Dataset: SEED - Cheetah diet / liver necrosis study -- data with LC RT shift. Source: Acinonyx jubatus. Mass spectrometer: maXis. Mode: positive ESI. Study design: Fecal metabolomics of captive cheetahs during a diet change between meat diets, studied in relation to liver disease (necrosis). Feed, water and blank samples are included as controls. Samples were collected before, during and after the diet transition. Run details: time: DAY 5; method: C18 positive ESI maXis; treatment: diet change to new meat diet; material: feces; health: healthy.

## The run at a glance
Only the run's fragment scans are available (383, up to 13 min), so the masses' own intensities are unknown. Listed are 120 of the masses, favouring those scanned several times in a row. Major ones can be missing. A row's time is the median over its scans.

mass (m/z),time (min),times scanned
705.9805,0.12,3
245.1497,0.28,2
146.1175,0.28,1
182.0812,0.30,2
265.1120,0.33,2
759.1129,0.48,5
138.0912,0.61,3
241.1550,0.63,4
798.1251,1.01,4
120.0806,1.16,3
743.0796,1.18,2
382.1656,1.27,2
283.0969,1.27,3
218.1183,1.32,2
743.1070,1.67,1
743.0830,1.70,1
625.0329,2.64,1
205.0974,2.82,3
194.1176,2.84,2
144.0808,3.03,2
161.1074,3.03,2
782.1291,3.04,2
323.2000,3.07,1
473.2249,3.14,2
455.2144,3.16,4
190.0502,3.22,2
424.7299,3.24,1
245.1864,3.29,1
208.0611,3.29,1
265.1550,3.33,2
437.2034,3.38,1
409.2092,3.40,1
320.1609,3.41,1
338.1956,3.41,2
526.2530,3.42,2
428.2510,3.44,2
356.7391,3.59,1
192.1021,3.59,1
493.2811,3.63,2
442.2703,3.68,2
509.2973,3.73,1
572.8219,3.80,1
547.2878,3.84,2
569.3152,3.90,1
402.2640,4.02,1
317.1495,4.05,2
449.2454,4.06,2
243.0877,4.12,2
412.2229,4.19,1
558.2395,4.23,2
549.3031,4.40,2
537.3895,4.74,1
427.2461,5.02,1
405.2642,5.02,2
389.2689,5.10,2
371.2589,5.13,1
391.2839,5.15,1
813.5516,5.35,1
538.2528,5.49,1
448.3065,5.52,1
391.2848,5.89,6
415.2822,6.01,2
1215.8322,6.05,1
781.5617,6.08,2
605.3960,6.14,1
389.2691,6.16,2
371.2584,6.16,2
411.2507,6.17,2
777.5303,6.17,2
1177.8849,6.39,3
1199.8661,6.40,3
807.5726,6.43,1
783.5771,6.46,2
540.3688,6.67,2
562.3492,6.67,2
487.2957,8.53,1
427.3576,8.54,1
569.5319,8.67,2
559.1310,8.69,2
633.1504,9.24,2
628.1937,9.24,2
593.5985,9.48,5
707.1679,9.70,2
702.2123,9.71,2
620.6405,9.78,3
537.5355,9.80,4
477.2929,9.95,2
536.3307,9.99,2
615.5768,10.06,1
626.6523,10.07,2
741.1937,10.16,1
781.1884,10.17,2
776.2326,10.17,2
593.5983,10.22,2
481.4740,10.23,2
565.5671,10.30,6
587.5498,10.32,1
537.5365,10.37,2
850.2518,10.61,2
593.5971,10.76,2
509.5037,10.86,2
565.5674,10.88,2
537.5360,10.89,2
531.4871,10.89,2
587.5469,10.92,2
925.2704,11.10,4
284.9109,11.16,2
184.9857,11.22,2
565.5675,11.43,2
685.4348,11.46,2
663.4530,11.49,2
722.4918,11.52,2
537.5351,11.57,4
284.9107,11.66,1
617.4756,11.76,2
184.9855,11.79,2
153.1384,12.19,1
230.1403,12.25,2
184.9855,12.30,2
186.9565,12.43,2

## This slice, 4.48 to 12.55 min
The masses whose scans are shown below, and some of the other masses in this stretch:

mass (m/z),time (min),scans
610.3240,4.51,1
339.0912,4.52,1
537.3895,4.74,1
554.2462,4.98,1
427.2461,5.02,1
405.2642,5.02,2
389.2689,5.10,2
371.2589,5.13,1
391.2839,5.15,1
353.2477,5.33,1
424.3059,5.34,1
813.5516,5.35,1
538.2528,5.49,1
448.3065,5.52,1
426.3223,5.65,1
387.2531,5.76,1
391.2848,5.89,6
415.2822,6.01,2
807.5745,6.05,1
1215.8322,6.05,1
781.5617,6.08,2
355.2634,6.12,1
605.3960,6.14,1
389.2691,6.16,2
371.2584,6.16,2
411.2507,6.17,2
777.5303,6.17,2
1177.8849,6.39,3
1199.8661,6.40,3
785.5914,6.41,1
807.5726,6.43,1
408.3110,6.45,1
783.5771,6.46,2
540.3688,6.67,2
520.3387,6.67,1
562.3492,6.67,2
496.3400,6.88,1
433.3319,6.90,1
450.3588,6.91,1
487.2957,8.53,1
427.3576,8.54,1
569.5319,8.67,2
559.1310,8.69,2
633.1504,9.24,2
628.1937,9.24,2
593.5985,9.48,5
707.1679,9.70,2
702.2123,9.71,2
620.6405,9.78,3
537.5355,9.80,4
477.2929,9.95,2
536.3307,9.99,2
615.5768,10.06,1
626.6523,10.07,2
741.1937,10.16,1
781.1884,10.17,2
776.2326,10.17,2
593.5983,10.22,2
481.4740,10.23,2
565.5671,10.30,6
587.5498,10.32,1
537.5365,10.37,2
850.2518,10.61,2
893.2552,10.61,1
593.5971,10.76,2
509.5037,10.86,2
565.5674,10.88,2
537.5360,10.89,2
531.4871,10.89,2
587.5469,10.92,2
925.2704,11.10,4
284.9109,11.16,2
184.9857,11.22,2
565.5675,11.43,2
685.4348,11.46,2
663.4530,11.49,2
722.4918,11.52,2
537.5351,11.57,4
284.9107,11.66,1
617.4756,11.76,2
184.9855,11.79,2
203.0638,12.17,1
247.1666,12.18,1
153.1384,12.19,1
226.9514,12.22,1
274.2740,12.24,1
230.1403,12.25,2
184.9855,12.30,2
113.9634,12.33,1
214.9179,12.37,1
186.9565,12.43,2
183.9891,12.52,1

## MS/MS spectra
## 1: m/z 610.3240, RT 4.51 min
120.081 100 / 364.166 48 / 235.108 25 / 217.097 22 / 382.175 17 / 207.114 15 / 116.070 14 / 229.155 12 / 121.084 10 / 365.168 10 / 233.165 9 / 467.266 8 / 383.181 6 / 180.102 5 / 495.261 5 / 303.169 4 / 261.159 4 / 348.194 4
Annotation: Ion C32H44N5O7+, likely [M+H]+ of C32H43N5O7; structure open. Class: Polypeptides.
Candidates for C32H43N5O7 [M+H]+, with the chance of each: CC(C)CC(NC(=O)C(Cc1ccccc1)NC(=O)C(CO)NC(=O)C(N)Cc1ccccc1)C(=O)N1CCCC1C(=O)O (in silico) (0.14); CCC(C)C(NC(=O)C(Cc1ccccc1)NC(=O)C(CO)NC(=O)C(N)Cc1ccccc1)C(=O)N1CCCC1C(=O)O (in silico) (0.10); other (0.76)
Peak assignments: 116.070: C5H10NO2+; 120.081: C8H10N+; 180.102: C10H14NO2+; 217.097: C12H13N2O2+; 229.155: C11H21N2O3+; 233.165: C14H21N2O+; 235.108: C12H15N2O3+; 303.169: C17H23N2O3+; 364.166: C21H22N3O3+; 382.175: C21H24N3O4+; 467.266: C26H35N4O4+ (C6H9NO3 lost); 495.261: C27H35N4O5+ (C5H9NO2 lost)

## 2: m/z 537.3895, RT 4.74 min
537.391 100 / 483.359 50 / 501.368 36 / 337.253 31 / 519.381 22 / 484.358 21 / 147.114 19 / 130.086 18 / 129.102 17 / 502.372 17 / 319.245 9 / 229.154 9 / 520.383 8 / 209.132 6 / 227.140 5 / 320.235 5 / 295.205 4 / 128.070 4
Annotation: Putatively Lys-CA (C30H52N2O6, [M+H]+): CC(CCC(=O)NC(CCCCN)C(=O)O)C1CCC2C3C(O)CC4CC(O)CCC4(C)C3CC(O)C12C.
Peak assignments: 128.070: C6H10NO2+; 129.102: C6H13N2O+; 130.086: C6H12NO2+ from *C(CCCCN)C(=O)O; 209.132: C16H17+; 227.140: C11H19N2O3+; 229.154: C11H21N2O3+ from *C(C)CCC(=O)NC(CCCCN)C(=O)O; 295.205: C21H27O+; 483.359: C30H47N2O3+ (3 H2O lost); 501.368: C30H49N2O4+ (2 H2O lost); 519.381: C30H51N2O5+ (H2O lost); 537.391: precursor

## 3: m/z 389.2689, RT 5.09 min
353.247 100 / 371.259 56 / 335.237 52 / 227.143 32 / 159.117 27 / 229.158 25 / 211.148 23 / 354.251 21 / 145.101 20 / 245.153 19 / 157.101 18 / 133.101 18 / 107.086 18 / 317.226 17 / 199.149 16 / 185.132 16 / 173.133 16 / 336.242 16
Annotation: Composition C24H37O4+; not identified further. Class: Steroids and steroid derivatives.
Candidates, with the chance of each: 3,12-Diketocholanic acid, CC(CCC(=O)O)C1CCC2C3CCC4CC(=O)CCC4(C)C3CC(=O)C12C as [M+H]+ (0.22); 3-Dehydrocholic acid, CC(CCC(=O)O)C1CCC2C3C(O)CC4CC(=O)CCC4(C)C3CC(O)C12C as [M+H-H2O]+ (0.20); other (0.58)
Peak assignments: 107.086: C8H11+; 133.101: C10H13+; 145.101: C11H13+; 157.101: C12H13+; 159.117: C12H15+; 173.133: C13H17+; 185.132: C14H17+; 199.149: C15H19+ (C9H18O4 lost); 211.148: C16H19+ (C8H18O4 lost); 227.143: C16H19O+ (C8H18O3 lost); 229.158: C16H21O+ (C8H16O3 lost); 245.153: C16H21O2+ (C8H16O2 lost); 317.226: C24H29+; 335.237: C24H31O+ (3 H2O lost); 353.247: C24H33O2+ (2 H2O lost); 371.259: C24H35O3+ (H2O lost)

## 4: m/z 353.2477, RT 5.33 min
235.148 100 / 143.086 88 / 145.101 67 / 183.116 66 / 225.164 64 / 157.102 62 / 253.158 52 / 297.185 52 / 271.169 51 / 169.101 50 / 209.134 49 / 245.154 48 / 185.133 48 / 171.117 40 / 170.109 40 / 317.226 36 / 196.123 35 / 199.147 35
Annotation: Composition C24H33O2+; not identified further. Class: Steroids and steroid derivatives.
Peak assignments: 143.086: C11H11+; 145.101: C11H13+; 157.102: C12H13+ (C12H20O2 lost); 169.101: C13H13+ (C11H20O2 lost); 170.109: C13H14+•; 171.117: C13H15+ (C11H18O2 lost); 183.116: C14H15+ (C10H18O2 lost); 185.133: C14H17+ (C10H16O2 lost); 199.147: C15H19+ (C9H14O2 lost); 225.164: C17H21+ (C7H12O2 lost); 235.148: C18H19+ (C6H14O2 lost); 245.154: C16H21O2+ (C8H12 lost); 271.169: C18H23O2+ (C6H10 lost); 297.185: C20H25O2+ (C4H8 lost); 317.226: C24H29+ (2 H2O lost)

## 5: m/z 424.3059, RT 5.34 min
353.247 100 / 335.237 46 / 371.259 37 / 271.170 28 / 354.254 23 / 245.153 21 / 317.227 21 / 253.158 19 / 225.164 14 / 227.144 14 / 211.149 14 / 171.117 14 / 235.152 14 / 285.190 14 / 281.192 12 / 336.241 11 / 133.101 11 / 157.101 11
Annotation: [M+NH4]+ of C24H38O5; best candidate, uncertain: 7-Ketodeoxycholic acid, CC(CCC(=O)O)C1CCC2C3C(=O)CC4CC(O)CCC4(C)C3CC(O)C12C. Class: Steroids and steroid derivatives.
Candidates for C24H38O5 [M+NH4]+, with the chance of each: 7-Ketodeoxycholic acid, CC(CCC(=O)O)C1CCC2C3C(=O)CC4CC(O)CCC4(C)C3CC(O)C12C (0.65); other (0.35)
Peak assignments: 133.101: C10H13+; 157.101: C12H13+; 171.117: C13H15+; 211.149: C16H19+; 225.164: C17H21+; 335.237: C24H31O+; 353.247: C24H33O2+; 371.259: C24H35O3+ (2 H2O + NH3 lost)

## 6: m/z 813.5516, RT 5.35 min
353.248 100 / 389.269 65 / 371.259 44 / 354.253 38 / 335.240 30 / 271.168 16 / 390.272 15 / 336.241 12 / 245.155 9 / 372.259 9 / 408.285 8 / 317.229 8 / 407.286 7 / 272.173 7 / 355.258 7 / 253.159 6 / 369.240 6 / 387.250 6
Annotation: Elutes with scan 5, and the two masses fit one molecule, C24H38O5, as [M+NH4]+ there and [2M+H]+ here. That would make the ion C48H77O10+.
Peak assignments: 253.159: C18H21O+; 353.248: C24H33O2+; 371.259: C24H35O3+; 389.269: C24H37O4+

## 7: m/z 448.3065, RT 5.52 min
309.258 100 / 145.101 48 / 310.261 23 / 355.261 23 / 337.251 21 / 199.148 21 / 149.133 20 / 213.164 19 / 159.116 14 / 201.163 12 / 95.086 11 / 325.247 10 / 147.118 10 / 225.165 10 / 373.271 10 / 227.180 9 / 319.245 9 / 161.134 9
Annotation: Composition C26H42NO5+; not identified further. Class: Steroids and steroid derivatives.
Peak assignments: 95.086: C7H11+; 145.101: C11H13+; 149.133: C11H17+; 159.116: C12H15+; 199.148: C15H19+; 201.163: C15H21+; 213.164: C16H21+; 227.180: C17H23+; 309.258: C23H33+ (C3H9NO5 lost)

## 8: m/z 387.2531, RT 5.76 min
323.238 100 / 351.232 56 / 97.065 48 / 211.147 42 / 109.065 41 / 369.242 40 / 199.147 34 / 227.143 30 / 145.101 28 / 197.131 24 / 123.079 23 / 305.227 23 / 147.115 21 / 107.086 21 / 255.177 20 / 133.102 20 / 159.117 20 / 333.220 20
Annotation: Ion C24H35O4+, likely [M+H]+ of C24H34O4; structure open. Class: Steroids and steroid derivatives.
Candidates for C24H34O4 [M+H]+, with the chance of each: 3,12-Dioxochol-4-en-24-oic Acid, CC(CCC(=O)O)C1CCC2C3CCC4=CC(=O)CCC4(C)C3CC(=O)C12C (0.39); other (0.61)
Peak assignments: 97.065: C6H9O+; 107.086: C8H11+; 109.065: C7H9O+; 145.101: C11H13+; 159.117: C12H15+; 199.147: C15H19+ (C9H16O4 lost); 227.143: C16H19O+ (C8H16O3 lost); 305.227: C23H29+; 323.238: C23H31O+ (CH2O2 + H2O lost); 333.220: C24H29O+ (3 H2O lost); 351.232: C24H31O2+ (2 H2O lost); 369.242: C24H33O3+ (H2O lost)

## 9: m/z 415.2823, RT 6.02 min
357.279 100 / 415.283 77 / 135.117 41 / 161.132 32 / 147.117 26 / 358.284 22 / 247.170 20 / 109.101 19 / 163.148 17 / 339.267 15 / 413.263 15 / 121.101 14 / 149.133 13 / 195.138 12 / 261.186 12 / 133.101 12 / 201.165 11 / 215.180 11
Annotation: Composition C24H40NaO4+; not identified further. Class: Steroids and steroid derivatives. Possibly formed in the source.
Peak assignments: 109.101: C8H13+; 121.101: C9H13+; 133.101: C10H13+; 135.117: C10H15+; 147.117: C11H15+; 149.133: C11H17+; 161.132: C12H17+; 163.148: C12H19+; 195.138: C12H19O2+; 201.165: C15H21+; 215.180: C16H23+; 247.170: C16H23O2+ (C8H17NaO2 lost); 339.267: C24H35O+; 357.279: C24H37O2+; 415.283: precursor

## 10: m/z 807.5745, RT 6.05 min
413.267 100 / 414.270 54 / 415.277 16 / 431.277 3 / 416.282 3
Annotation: Composition C48H80NaO8+; not identified further. Class: Steroids and steroid derivatives.
Candidates for C24H40O4 [2M+Na]+, with the chance of each: ChenoDeoxyCholic acid, CC(CCC(=O)O)C1CCC2C3C(O)CC4CC(O)CCC4(C)C3CCC12C (0.12); Hyodeoxycholic acid, CC(CCC(=O)O)C1CCC2C3CC(O)C4CC(O)CCC4(C)C3CCC12C (0.09); CC(CCC(=O)O)C1CCC2C3CCC4CC(O)CCC4(C)C3C(O)CC12C (0.07); Isodeoxycholic acid, CC(CCC(=O)O)C1CCC2C3C(O)CC4CCCCC4(C)C3CC(O)C12C (0.03); other (0.69)
Peak assignments: 413.267: C24H38NaO4+

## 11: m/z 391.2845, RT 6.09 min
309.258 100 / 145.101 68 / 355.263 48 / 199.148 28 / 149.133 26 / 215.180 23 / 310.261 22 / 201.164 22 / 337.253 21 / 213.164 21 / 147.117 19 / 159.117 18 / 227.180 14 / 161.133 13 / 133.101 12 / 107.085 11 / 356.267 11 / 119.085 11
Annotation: [M+H]+ of 12-Ketolithocholic acid (C24H38O4); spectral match. CC(CCC(=O)O)C1CCC2C3CCC4CC(O)CCC4(C)C3CC(=O)C12C. Belongs to Lipids and lipid-like molecules / Steroids and steroid derivatives.
Peak assignments: 107.085: C8H11+; 119.085: C9H11+; 133.101: C10H13+; 145.101: C11H13+; 147.117: C11H15+; 149.133: C11H17+; 159.117: C12H15+; 161.133: C12H17+; 199.148: C15H19+ (C9H20O4 lost); 201.164: C15H21+ (C9H18O4 lost); 213.164: C16H21+ (C8H18O4 lost); 215.180: C16H23+ (C8H16O4 lost); 227.180: C17H23+ (C7H16O4 lost); 309.258: C23H33+; 337.253: C24H33O+ (3 H2O lost); 355.263: C24H35O2+ (2 H2O lost)

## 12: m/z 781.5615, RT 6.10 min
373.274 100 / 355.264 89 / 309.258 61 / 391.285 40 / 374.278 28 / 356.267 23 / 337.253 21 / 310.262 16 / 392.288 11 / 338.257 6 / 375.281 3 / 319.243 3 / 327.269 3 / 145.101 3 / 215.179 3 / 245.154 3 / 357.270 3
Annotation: Composition C48H77O8+; not identified further. Class: Steroids and steroid derivatives.
Peak assignments: 309.258: C23H33+; 337.253: C24H33O+; 355.264: C24H35O2+; 373.274: C24H37O3+; 391.285: C24H39O4+

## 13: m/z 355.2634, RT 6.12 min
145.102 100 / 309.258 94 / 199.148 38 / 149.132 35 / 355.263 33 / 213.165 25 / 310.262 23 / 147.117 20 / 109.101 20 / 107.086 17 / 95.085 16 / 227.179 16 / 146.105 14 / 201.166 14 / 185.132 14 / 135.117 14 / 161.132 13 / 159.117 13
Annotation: Composition C24H35O2+; not identified further. Class: Steroids and steroid derivatives. Possibly formed in the source.
Peak assignments: 95.085: C7H11+; 107.086: C8H11+; 109.101: C8H13+; 135.117: C10H15+; 145.102: C11H13+; 147.117: C11H15+; 149.132: C11H17+; 159.117: C12H15+ (C12H20O2 lost); 161.132: C12H17+ (C12H18O2 lost); 185.132: C14H17+ (C10H18O2 lost); 199.148: C15H19+ (C9H16O2 lost); 213.165: C16H21+ (C8H14O2 lost); 227.179: C17H23+ (C7H12O2 lost); 309.258: C23H33+ (CH2O2 lost); 355.263: precursor

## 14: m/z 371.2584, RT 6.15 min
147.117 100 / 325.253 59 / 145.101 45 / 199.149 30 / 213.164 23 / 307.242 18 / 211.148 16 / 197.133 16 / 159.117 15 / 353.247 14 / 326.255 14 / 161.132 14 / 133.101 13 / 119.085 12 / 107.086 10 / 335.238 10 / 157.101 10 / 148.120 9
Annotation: Composition C24H35O3+; not identified further. Class: Steroids and steroid derivatives.
Peak assignments: 107.086: C8H11+; 119.085: C9H11+; 133.101: C10H13+; 145.101: C11H13+; 147.117: C11H15+; 157.101: C12H13+; 159.117: C12H15+; 161.132: C12H17+; 197.133: C15H17+ (C9H18O3 lost); 199.149: C15H19+ (C9H16O3 lost); 211.148: C16H19+ (C8H16O3 lost); 213.164: C16H21+ (C8H14O3 lost); 307.242: C23H31+ (CH2O2 + H2O lost); 325.253: C23H33O+ (CH2O2 lost); 335.238: C24H31O+ (2 H2O lost); 353.247: C24H33O2+ (H2O lost)

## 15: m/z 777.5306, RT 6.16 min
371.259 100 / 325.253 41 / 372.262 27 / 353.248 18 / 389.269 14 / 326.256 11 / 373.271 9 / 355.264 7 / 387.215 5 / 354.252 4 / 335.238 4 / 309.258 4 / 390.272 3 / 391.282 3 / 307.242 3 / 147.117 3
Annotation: Composition C48H73O8+; not identified further. Class: Steroids and steroid derivatives.
Peak assignments: 309.258: C23H33+; 325.253: C23H33O+; 335.238: C24H31O+; 353.248: C24H33O2+; 355.264: C24H35O2+; 371.259: C24H35O3+; 389.269: C24H37O4+

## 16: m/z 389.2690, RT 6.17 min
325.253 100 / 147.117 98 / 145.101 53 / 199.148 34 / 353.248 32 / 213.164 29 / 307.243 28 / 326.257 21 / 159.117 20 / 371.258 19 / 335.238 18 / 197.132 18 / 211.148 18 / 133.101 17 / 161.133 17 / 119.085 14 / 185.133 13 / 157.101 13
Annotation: Composition C24H37O4+; not identified further. Class: Steroids and steroid derivatives.
Peak assignments: 119.085: C9H11+; 133.101: C10H13+; 145.101: C11H13+; 147.117: C11H15+; 157.101: C12H13+; 159.117: C12H15+; 161.133: C12H17+; 185.133: C14H17+; 197.132: C15H17+ (C9H20O4 lost); 199.148: C15H19+ (C9H18O4 lost); 211.148: C16H19+ (C8H18O4 lost); 213.164: C16H21+ (C8H16O4 lost); 307.243: C23H31+; 325.253: C23H33O+ (CH2O2 + H2O lost); 335.238: C24H31O+ (3 H2O lost); 353.248: C24H33O2+ (2 H2O lost); 371.258: C24H35O3+ (H2O lost)

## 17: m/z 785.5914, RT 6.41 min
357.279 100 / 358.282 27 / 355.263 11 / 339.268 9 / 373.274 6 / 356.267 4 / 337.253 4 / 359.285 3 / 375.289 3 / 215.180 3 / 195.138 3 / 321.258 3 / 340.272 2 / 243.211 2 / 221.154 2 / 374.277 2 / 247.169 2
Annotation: Composition C48H81O8+; not identified further. Class: Steroids and steroid derivatives.
Peak assignments: 339.268: C24H35O+; 355.263: C24H35O2+; 357.279: C24H37O2+; 373.274: C24H37O3+

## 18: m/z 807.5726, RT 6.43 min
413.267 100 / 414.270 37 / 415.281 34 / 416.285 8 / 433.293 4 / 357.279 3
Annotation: Composition C48H80NaO8+; not identified further. Class: Steroids and steroid derivatives.
Candidates for C24H40O4 [2M+Na]+, with the chance of each: Deoxycholic acid, CC(CCC(=O)O)C1CCC2C3CCC4CC(O)CCC4(C)C3CC(O)C12C (0.16); ChenoDeoxyCholic acid, CC(CCC(=O)O)C1CCC2C3C(O)CC4CC(O)CCC4(C)C3CCC12C (0.11); Hyodeoxycholic acid, CC(CCC(=O)O)C1CCC2C3CC(O)C4CC(O)CCC4(C)C3CCC12C (0.07); CC(CCC(=O)O)C1CCC2C3CCC4CC(O)CCC4(C)C3C(O)CC12C (0.04); other (0.62)
Peak assignments: 413.267: C24H38NaO4+; 415.281: C24H40NaO4+

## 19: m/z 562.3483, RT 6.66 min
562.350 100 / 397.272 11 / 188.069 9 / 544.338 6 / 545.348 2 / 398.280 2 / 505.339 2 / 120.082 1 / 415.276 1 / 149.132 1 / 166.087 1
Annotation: [M+Na]+ of C33H49NO5: Phe-DCA, CC(CCC(=O)NC(Cc1ccccc1)C(=O)O)C1CCC2C3CCC4CC(O)CCC4(C)C3CC(O)C12C, or an isomer much like it. Class: Steroids and steroid derivatives.
Candidates for C33H49NO5 [M+Na]+, with the chance of each: Phe-DCA, CC(CCC(=O)NC(Cc1ccccc1)C(=O)O)C1CCC2C3CCC4CC(O)CCC4(C)C3CC(O)C12C (0.48); Phenylalanine conjugated chenodeoxycholic acid, CC(CCC(=O)NC(Cc1ccccc1)C(=O)O)C1CCC2C3C(O)CC4CC(O)CCC4(C)C3CCC12C (0.06); CC(CCC(=O)NC(Cc1ccccc1)C(=O)O)C1CCC2C3C(O)CC4CCCCC4(C)C3CC(O)C12C (in silico) (0.04); other (0.42)
Peak assignments: 120.082: C8H10N+; 149.132: C11H17+; 166.087: C9H12NO2+; 397.272: C24H38NaO3+ (C9H11NO2 lost); 398.280: C27H37NNa+ (C6H12O5 lost); 544.338: C33H47NNaO4+ (H2O lost); 545.348: C33H48NNaO4+•; 562.350: precursor

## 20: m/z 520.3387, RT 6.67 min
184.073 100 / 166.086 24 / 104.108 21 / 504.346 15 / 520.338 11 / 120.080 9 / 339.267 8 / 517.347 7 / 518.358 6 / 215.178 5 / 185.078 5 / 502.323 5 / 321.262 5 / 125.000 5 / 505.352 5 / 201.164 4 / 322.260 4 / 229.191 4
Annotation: Level 3: LPC 18:2 | C26H50NO7P | [M+H]+.
Peak assignments: 120.080: C8H10N+; 125.000: C2H6O4P+; 166.086: C9H12NO2+; 184.073: C5H15NO4P+; 201.164: C15H21+; 215.178: C16H23+; 339.267: C17H40O4P+ (C9H11NO3 lost); 520.338: precursor

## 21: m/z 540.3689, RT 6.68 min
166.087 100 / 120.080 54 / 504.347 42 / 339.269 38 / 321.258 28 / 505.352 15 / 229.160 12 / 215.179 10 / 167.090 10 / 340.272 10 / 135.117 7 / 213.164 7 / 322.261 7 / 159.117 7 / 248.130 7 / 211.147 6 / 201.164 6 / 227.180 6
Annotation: Appears at about the same time as scan 19, and together they fit one molecule, C33H49NO5, as [M+Na]+ there and [M+H]+ here. Putatively Phe-DCA (C33H49NO5, [M+H]+): CC(CCC(=O)NC(Cc1ccccc1)C(=O)O)C1CCC2C3CCC4CC(O)CCC4(C)C3CC(O)C12C Could also be Phenylalanine conjugated chenodeoxycholic acid (CC(CCC(=O)NC(Cc1ccccc1)C(=O)O)C1CCC2C3C(O)CC4CC(O)CCC4(C)C3CCC12C).
Peak assignments: 120.080: C8H10N+; 135.117: C10H15+; 159.117: C12H15+; 166.087: C9H12NO2+; 201.164: C15H21+; 213.164: C16H21+; 215.179: C16H23+; 227.180: C17H23+; 321.258: C24H33+; 339.269: C24H35O+; 504.347: C33H46NO3+ (2 H2O lost)

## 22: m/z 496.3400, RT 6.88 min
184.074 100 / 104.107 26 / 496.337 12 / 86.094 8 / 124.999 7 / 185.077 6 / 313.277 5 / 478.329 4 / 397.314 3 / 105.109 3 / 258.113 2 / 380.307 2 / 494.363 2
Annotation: Fragments are those of a lysophosphatidylcholine. Mass fits LPC 16:0, C24H50NO7P, as [M+H]+.
Peak assignments: 104.107: C5H14NO+; 124.999: C2H6O4P+; 184.074: C5H15NO4P+; 478.329: C24H49NO6P+ (H2O lost); 496.337: precursor

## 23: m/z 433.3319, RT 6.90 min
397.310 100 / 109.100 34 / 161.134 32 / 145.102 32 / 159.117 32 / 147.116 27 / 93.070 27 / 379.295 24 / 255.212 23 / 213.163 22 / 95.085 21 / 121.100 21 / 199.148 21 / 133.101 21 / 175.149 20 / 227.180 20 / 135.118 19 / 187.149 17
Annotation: Composition C27H45O4+; not identified further. Class: Steroids and steroid derivatives.
Candidates, with the chance of each: 3beta,4beta-dihydroxycholest-5-en-26-oate, CC(CCCC(C)C1CCC2C3CC=C4C(O)C(O)CCC4(C)C3CCC12C)C(=O)O as [M+H]+ (0.05); trihydroxycholestanoic acid, CC(CCCC(C)C1CCC2C3C(O)CC4CC(O)CCC4(C)C3CC(O)C12C)C(=O)O as [M+H-H2O]+ (0.04); CC(CCCC(C)C1CC(O)C2C3C(O)CC4CC(O)CCC4(C)C3CCC12C)C(=O)O as [M+H-H2O]+ (0.03); CC(CCCC(C)C1C(O)CC2C3C(O)CC4CC(O)CCC4(C)C3CCC21C)C(=O)O as [M+H-H2O]+ (0.03); other (0.85)
Peak assignments: 93.070: C7H9+; 95.085: C7H11+; 109.100: C8H13+; 133.101: C10H13+; 145.102: C11H13+; 147.116: C11H15+; 159.117: C12H15+; 199.148: C15H19+; 213.163: C16H21+; 227.180: C17H23+; 255.212: C19H27+ (C8H18O4 lost); 397.310: C27H41O2+ (2 H2O lost)

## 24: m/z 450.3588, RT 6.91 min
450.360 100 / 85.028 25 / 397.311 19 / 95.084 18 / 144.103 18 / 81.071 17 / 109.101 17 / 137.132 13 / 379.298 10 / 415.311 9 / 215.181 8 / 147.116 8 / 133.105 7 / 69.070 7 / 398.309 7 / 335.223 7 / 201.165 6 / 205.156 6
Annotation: Composition C27H48NO4+; not identified further.
Peak assignments: 69.070: C5H9+; 81.071: C6H9+; 85.028: C4H5O2+; 109.101: C8H13+; 137.132: C10H17+; 147.116: C11H15+; 201.165: C15H21+; 335.223: C20H31O4+ (C7H17N lost); 397.311: C27H41O2+ (2 H2O + NH3 lost); 450.360: precursor

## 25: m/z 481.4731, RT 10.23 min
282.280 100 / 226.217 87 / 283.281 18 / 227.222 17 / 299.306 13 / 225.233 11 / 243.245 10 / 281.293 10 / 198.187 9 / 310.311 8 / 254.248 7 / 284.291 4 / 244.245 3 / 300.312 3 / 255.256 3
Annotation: Ion C30H61N2O2+, likely [M+H]+ of C30H60N2O2; structure open.
Candidates for C30H60N2O2 [M+H]+, with the chance of each: CCCCCCCCCCCCCCCC(=O)NCCNC(=O)CCCCCCCCCCC (in silico) (0.18); other (0.82)
Peak assignments: 225.233: C14H29N2+; 226.217: C14H28NO+; 254.248: C16H32NO+; 282.280: C18H36NO+ (C12H25NO lost); 299.306: C18H39N2O+ (C12H22O lost); 310.311: C20H40NO+ (C10H21NO lost)

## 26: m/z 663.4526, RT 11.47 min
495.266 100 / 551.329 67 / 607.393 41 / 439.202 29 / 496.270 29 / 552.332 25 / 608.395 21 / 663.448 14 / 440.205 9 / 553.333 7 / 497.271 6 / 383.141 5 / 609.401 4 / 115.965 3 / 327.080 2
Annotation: Neutral formula C42H63O4P ([M+H]+); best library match Tris(2,4-di-tert-butylphenyl)phosphate, SMILES CC(C)(C)c1ccc(OP(=O)(Oc2ccc(C(C)(C)C)cc2C(C)(C)C)Oc2ccc(C(C)(C)C)cc2C(C)(C)C)c(C(C)(C)C)c1. (Organic acids and derivatives / Organic phosphoric acids and derivatives).
Peak assignments: 383.141: C22H24O4P+; 439.202: C26H32O4P+; 495.266: C30H40O4P+ (C12H24 lost); 551.329: C34H48O4P+ (C8H16 lost); 607.393: C38H56O4P+ (C4H8 lost); 663.448: precursor

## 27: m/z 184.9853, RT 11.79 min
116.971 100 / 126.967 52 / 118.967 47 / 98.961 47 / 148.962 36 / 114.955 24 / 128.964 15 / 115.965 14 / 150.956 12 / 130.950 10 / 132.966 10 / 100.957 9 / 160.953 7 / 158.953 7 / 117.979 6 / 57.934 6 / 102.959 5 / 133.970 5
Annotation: Reads as inorganic or metal-containing ion.

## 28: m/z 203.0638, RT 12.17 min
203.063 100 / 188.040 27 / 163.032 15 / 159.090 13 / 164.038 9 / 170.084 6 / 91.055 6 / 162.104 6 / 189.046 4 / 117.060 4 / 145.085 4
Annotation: Ion C11H11N2S+, likely [M+H]+ of C11H10N2S; structure open. Class: Benzimidazoles. A better scan would help confirm this.
Candidates, with the chance of each: 1,6-dimethyl-[1,3]thiazolo[3,2-a]benzimidazole, Cc1ccc2c(c1)nc1scc(C)n12 as [M+H]+ (0.25); 1,4-dimethyl-[1,3]thiazolo[3,2-a]benzimidazol-4-ium, Cc1csc2n1c1ccccc1[n+]2C as [M]+ (0.14); Cc1ccc2nc3scc(C)n3c2c1 as [M+H]+ (in silico) (0.09); other (0.52)
Peak assignments: 91.055: C7H7+ (C4H4N2S lost); 163.032: C8H7N2S+ (C3H4 lost); 170.084: C11H10N2+•; 188.040: C10H8N2S+•; 203.063: precursor

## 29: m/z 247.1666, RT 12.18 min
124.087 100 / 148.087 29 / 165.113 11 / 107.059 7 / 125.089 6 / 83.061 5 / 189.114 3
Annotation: Tentative composition C12H19N6+.
Peak assignments: 83.061: C4H7N2+ (C8H12N4 lost); 124.087: C6H10N3+ (C6H9N3 lost); 148.087: C8H10N3+ (C4H9N3 lost); 165.113: C8H13N4+ (C4H6N2 lost)

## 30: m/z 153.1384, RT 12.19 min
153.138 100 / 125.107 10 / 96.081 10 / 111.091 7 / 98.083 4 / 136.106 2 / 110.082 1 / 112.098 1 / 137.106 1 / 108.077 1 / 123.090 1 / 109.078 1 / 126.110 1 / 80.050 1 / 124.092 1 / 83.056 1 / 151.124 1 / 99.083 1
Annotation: Composition C9H17N2+; not identified further. Class: Azepanes. A better scan would help confirm this.
Peak assignments: 80.050: C5H6N+ (C4H11N lost); 96.081: C6H10N+ (C3H7N lost); 111.091: C6H11N2+ (C3H6 lost); 125.107: C7H13N2+ (C2H4 lost); 137.106: C8H13N2+ (CH4 lost); 153.138: precursor

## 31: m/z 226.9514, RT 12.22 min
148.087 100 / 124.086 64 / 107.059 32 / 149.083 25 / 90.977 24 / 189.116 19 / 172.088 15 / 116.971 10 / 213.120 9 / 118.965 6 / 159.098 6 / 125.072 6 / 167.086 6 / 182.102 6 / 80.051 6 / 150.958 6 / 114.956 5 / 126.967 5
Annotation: Reads as salt cluster ion. A better scan would help confirm this.

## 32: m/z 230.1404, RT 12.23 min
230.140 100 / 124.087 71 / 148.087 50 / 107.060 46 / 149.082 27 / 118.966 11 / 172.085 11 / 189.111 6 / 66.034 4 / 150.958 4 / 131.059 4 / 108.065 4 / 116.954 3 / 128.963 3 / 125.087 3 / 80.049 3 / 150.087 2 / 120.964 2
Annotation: Composition C12H16N5+; not identified further. Class: Diazines.
Peak assignments: 66.034: C4H4N+ (C8H12N4 lost); 107.060: C6H7N2+ (C6H9N3 lost); 124.087: C6H10N3+ (C6H6N2 lost); 148.087: C8H10N3+ (C4H6N2 lost); 149.082: C7H9N4+ (C5H7N lost); 230.140: precursor

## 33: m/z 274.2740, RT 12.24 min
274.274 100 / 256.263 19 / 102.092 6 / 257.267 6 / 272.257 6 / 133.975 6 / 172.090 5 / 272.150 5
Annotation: Composition C16H36NO2+; not identified further.

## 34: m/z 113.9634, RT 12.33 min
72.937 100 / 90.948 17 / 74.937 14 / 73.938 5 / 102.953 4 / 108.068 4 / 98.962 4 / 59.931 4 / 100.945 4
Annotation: Reads as inorganic or metal-containing ion.

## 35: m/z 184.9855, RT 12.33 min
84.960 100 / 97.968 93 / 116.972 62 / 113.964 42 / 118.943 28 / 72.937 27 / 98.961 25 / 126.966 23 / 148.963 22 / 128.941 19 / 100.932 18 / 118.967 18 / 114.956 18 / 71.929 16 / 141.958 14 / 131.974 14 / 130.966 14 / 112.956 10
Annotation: Reads as inorganic or metal-containing ion.

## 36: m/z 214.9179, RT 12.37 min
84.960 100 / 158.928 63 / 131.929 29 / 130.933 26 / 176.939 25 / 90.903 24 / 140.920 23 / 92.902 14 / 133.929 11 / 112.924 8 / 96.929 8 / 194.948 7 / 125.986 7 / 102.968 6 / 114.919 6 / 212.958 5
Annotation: Reads as inorganic or metal-containing ion.

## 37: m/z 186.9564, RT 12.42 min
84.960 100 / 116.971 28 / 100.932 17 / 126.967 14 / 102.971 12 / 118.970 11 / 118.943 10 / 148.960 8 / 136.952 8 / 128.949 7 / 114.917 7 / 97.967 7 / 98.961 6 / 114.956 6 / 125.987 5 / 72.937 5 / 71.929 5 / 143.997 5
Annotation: Reads as inorganic or metal-containing ion.

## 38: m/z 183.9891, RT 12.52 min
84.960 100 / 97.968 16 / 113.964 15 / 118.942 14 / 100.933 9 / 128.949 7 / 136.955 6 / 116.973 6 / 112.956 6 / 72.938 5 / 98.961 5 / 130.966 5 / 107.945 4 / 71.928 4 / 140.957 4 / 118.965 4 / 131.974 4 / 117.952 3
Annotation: Reads as inorganic or metal-containing ion.

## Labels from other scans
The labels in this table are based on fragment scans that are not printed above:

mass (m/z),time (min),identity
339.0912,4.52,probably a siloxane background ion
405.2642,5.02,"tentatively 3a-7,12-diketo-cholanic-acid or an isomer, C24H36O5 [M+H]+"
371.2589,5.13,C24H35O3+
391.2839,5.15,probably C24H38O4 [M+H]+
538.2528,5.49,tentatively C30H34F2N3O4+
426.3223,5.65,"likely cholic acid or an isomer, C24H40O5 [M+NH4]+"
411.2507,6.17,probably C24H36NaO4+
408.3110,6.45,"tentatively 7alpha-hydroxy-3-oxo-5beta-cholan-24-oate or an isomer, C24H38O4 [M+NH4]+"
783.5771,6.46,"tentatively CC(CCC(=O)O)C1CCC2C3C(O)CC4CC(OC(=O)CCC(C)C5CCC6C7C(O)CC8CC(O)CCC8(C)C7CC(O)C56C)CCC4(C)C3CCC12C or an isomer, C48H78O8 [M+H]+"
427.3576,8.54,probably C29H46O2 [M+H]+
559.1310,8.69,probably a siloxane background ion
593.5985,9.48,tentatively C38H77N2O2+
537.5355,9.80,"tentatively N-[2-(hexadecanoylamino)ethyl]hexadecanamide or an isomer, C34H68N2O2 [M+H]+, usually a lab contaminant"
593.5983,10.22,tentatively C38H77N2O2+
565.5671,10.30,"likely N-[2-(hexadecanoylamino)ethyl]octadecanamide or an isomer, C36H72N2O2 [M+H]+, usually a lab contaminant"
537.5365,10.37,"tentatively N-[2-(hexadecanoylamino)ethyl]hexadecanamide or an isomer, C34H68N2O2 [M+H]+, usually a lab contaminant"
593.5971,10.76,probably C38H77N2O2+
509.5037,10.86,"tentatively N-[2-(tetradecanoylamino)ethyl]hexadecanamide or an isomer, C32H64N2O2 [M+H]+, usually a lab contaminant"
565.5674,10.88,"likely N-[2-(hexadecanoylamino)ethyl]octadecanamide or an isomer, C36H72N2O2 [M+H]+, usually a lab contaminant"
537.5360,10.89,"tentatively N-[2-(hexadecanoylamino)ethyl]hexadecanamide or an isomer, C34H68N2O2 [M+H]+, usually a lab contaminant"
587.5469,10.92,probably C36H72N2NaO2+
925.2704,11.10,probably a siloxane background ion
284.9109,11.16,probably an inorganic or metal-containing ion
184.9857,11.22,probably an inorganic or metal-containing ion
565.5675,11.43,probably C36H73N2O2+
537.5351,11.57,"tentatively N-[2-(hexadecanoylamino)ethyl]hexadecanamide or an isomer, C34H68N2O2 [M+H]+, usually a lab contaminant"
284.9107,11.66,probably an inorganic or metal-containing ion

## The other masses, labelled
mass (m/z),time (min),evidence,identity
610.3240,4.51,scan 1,probably C32H43N5O7 [M+H]+
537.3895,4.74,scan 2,"putatively Lys-CA, C30H52N2O6 [M+H]+"
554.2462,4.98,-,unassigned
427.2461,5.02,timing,"probably [M+Na]+ of the molecule that gives 405.2642 (tentatively 3a-7,12-diketo-cholanic-acid or an isomer)"
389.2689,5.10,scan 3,C24H37O4+
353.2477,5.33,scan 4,C24H33O2+
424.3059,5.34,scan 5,"tentatively 7-Ketodeoxycholic acid, C24H38O5 [M+NH4]+"
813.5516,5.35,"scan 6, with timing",probably [2M+H]+ of the molecule that gives 424.3059 (tentatively 7-Ketodeoxycholic acid)
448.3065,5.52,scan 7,C26H42NO5+
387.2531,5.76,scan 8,probably C24H34O4 [M+H]+
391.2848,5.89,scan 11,"putatively 12-Ketolithocholic acid, C24H38O4 [M+H]+"
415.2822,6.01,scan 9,C24H40NaO4+
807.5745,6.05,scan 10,C48H80NaO8+
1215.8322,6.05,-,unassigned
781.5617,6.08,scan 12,C48H77O8+
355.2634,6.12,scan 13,C24H35O2+
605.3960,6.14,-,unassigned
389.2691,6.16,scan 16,C24H37O4+
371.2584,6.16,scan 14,C24H35O3+
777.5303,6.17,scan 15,C48H73O8+
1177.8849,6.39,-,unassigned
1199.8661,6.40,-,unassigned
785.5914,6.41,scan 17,C48H81O8+
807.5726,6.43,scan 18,C48H80NaO8+
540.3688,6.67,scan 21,"putatively Phe-DCA or an isomer, C33H49NO5 [M+H]+"
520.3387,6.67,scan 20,"LPC 18:2, C26H50NO7P [M+H]+"
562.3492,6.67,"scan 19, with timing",probably [M+Na]+ of the molecule that gives 540.3688 (putatively Phe-DCA or an isomer)
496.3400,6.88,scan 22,"LPC 16:0, C24H50NO7P [M+H]+"
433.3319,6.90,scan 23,C27H45O4+
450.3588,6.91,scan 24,C27H48NO4+
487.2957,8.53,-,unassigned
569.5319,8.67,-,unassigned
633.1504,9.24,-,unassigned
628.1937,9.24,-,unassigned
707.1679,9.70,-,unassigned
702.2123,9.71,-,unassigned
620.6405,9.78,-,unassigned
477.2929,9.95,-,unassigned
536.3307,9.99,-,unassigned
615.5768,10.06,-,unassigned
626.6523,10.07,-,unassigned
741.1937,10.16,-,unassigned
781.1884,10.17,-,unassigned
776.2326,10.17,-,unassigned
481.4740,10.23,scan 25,probably C30H60N2O2 [M+H]+
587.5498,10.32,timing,"probably [M+Na]+ of the molecule that gives 565.5671 (likely N-[2-(hexadecanoylamino)ethyl]octadecanamide or an isomer), usually a lab contaminant"
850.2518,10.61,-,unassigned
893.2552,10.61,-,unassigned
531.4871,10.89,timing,"probably [M+Na]+ of the molecule that gives 509.5037 (C32H64N2O2), usually a lab contaminant"
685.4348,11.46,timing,"probably [M+Na]+ of the molecule that gives 663.4530 (putatively Tris(2,4-di-tert-butylphenyl)phosphate), usually a lab contaminant"
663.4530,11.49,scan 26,"putatively Tris(2,4-di-tert-butylphenyl)phosphate, C42H63O4P [M+H]+, usually a lab contaminant"
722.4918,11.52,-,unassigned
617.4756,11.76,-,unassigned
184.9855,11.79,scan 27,probably an inorganic or metal-containing ion
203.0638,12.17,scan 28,probably C11H10N2S [M+H]+
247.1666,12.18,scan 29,tentatively C12H19N6+
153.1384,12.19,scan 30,probably C9H17N2+
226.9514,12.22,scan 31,probably a salt cluster ion
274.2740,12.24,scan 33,probably C16H36NO2+
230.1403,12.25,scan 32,C12H16N5+
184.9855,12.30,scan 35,probably an inorganic or metal-containing ion
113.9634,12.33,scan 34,probably an inorganic or metal-containing ion
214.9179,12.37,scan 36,probably an inorganic or metal-containing ion
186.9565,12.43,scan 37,probably an inorganic or metal-containing ion
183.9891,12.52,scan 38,probably an inorganic or metal-containing ion

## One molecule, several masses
- At 5.02 min, 2 masses probably come from one molecule, tentatively 3a-7,12-diketo-cholanic-acid or an isomer (C24H36O5): 405.2642 [M+H]+ and 427.2461 [M+Na]+.
- At 5.34 min, 2 masses probably come from one molecule, tentatively 7-Ketodeoxycholic acid (C24H38O5): 424.3059 [M+NH4]+ and 813.5516 [2M+H]+.
- At 6.67 min, 2 masses probably come from one molecule, putatively Phe-DCA or an isomer (C33H49NO5): 540.3688 [M+H]+ and 562.3492 [M+Na]+.
- At 10.30 min, 2 masses probably come from one molecule, likely N-[2-(hexadecanoylamino)ethyl]octadecanamide or an isomer (C36H72N2O2), usually a lab contaminant: 565.5671 [M+H]+ and 587.5498 [M+Na]+.
- At 10.86 min, 2 masses probably come from one molecule, tentatively N-[2-(tetradecanoylamino)ethyl]hexadecanamide or an isomer (C32H64N2O2), usually a lab contaminant: 509.5037 [M+H]+ and 531.4871 [M+Na]+.
- At 11.49 min, 2 masses probably come from one molecule, putatively Tris(2,4-di-tert-butylphenyl)phosphate (C42H63O4P), usually a lab contaminant: 663.4530 [M+H]+ and 685.4348 [M+Na]+.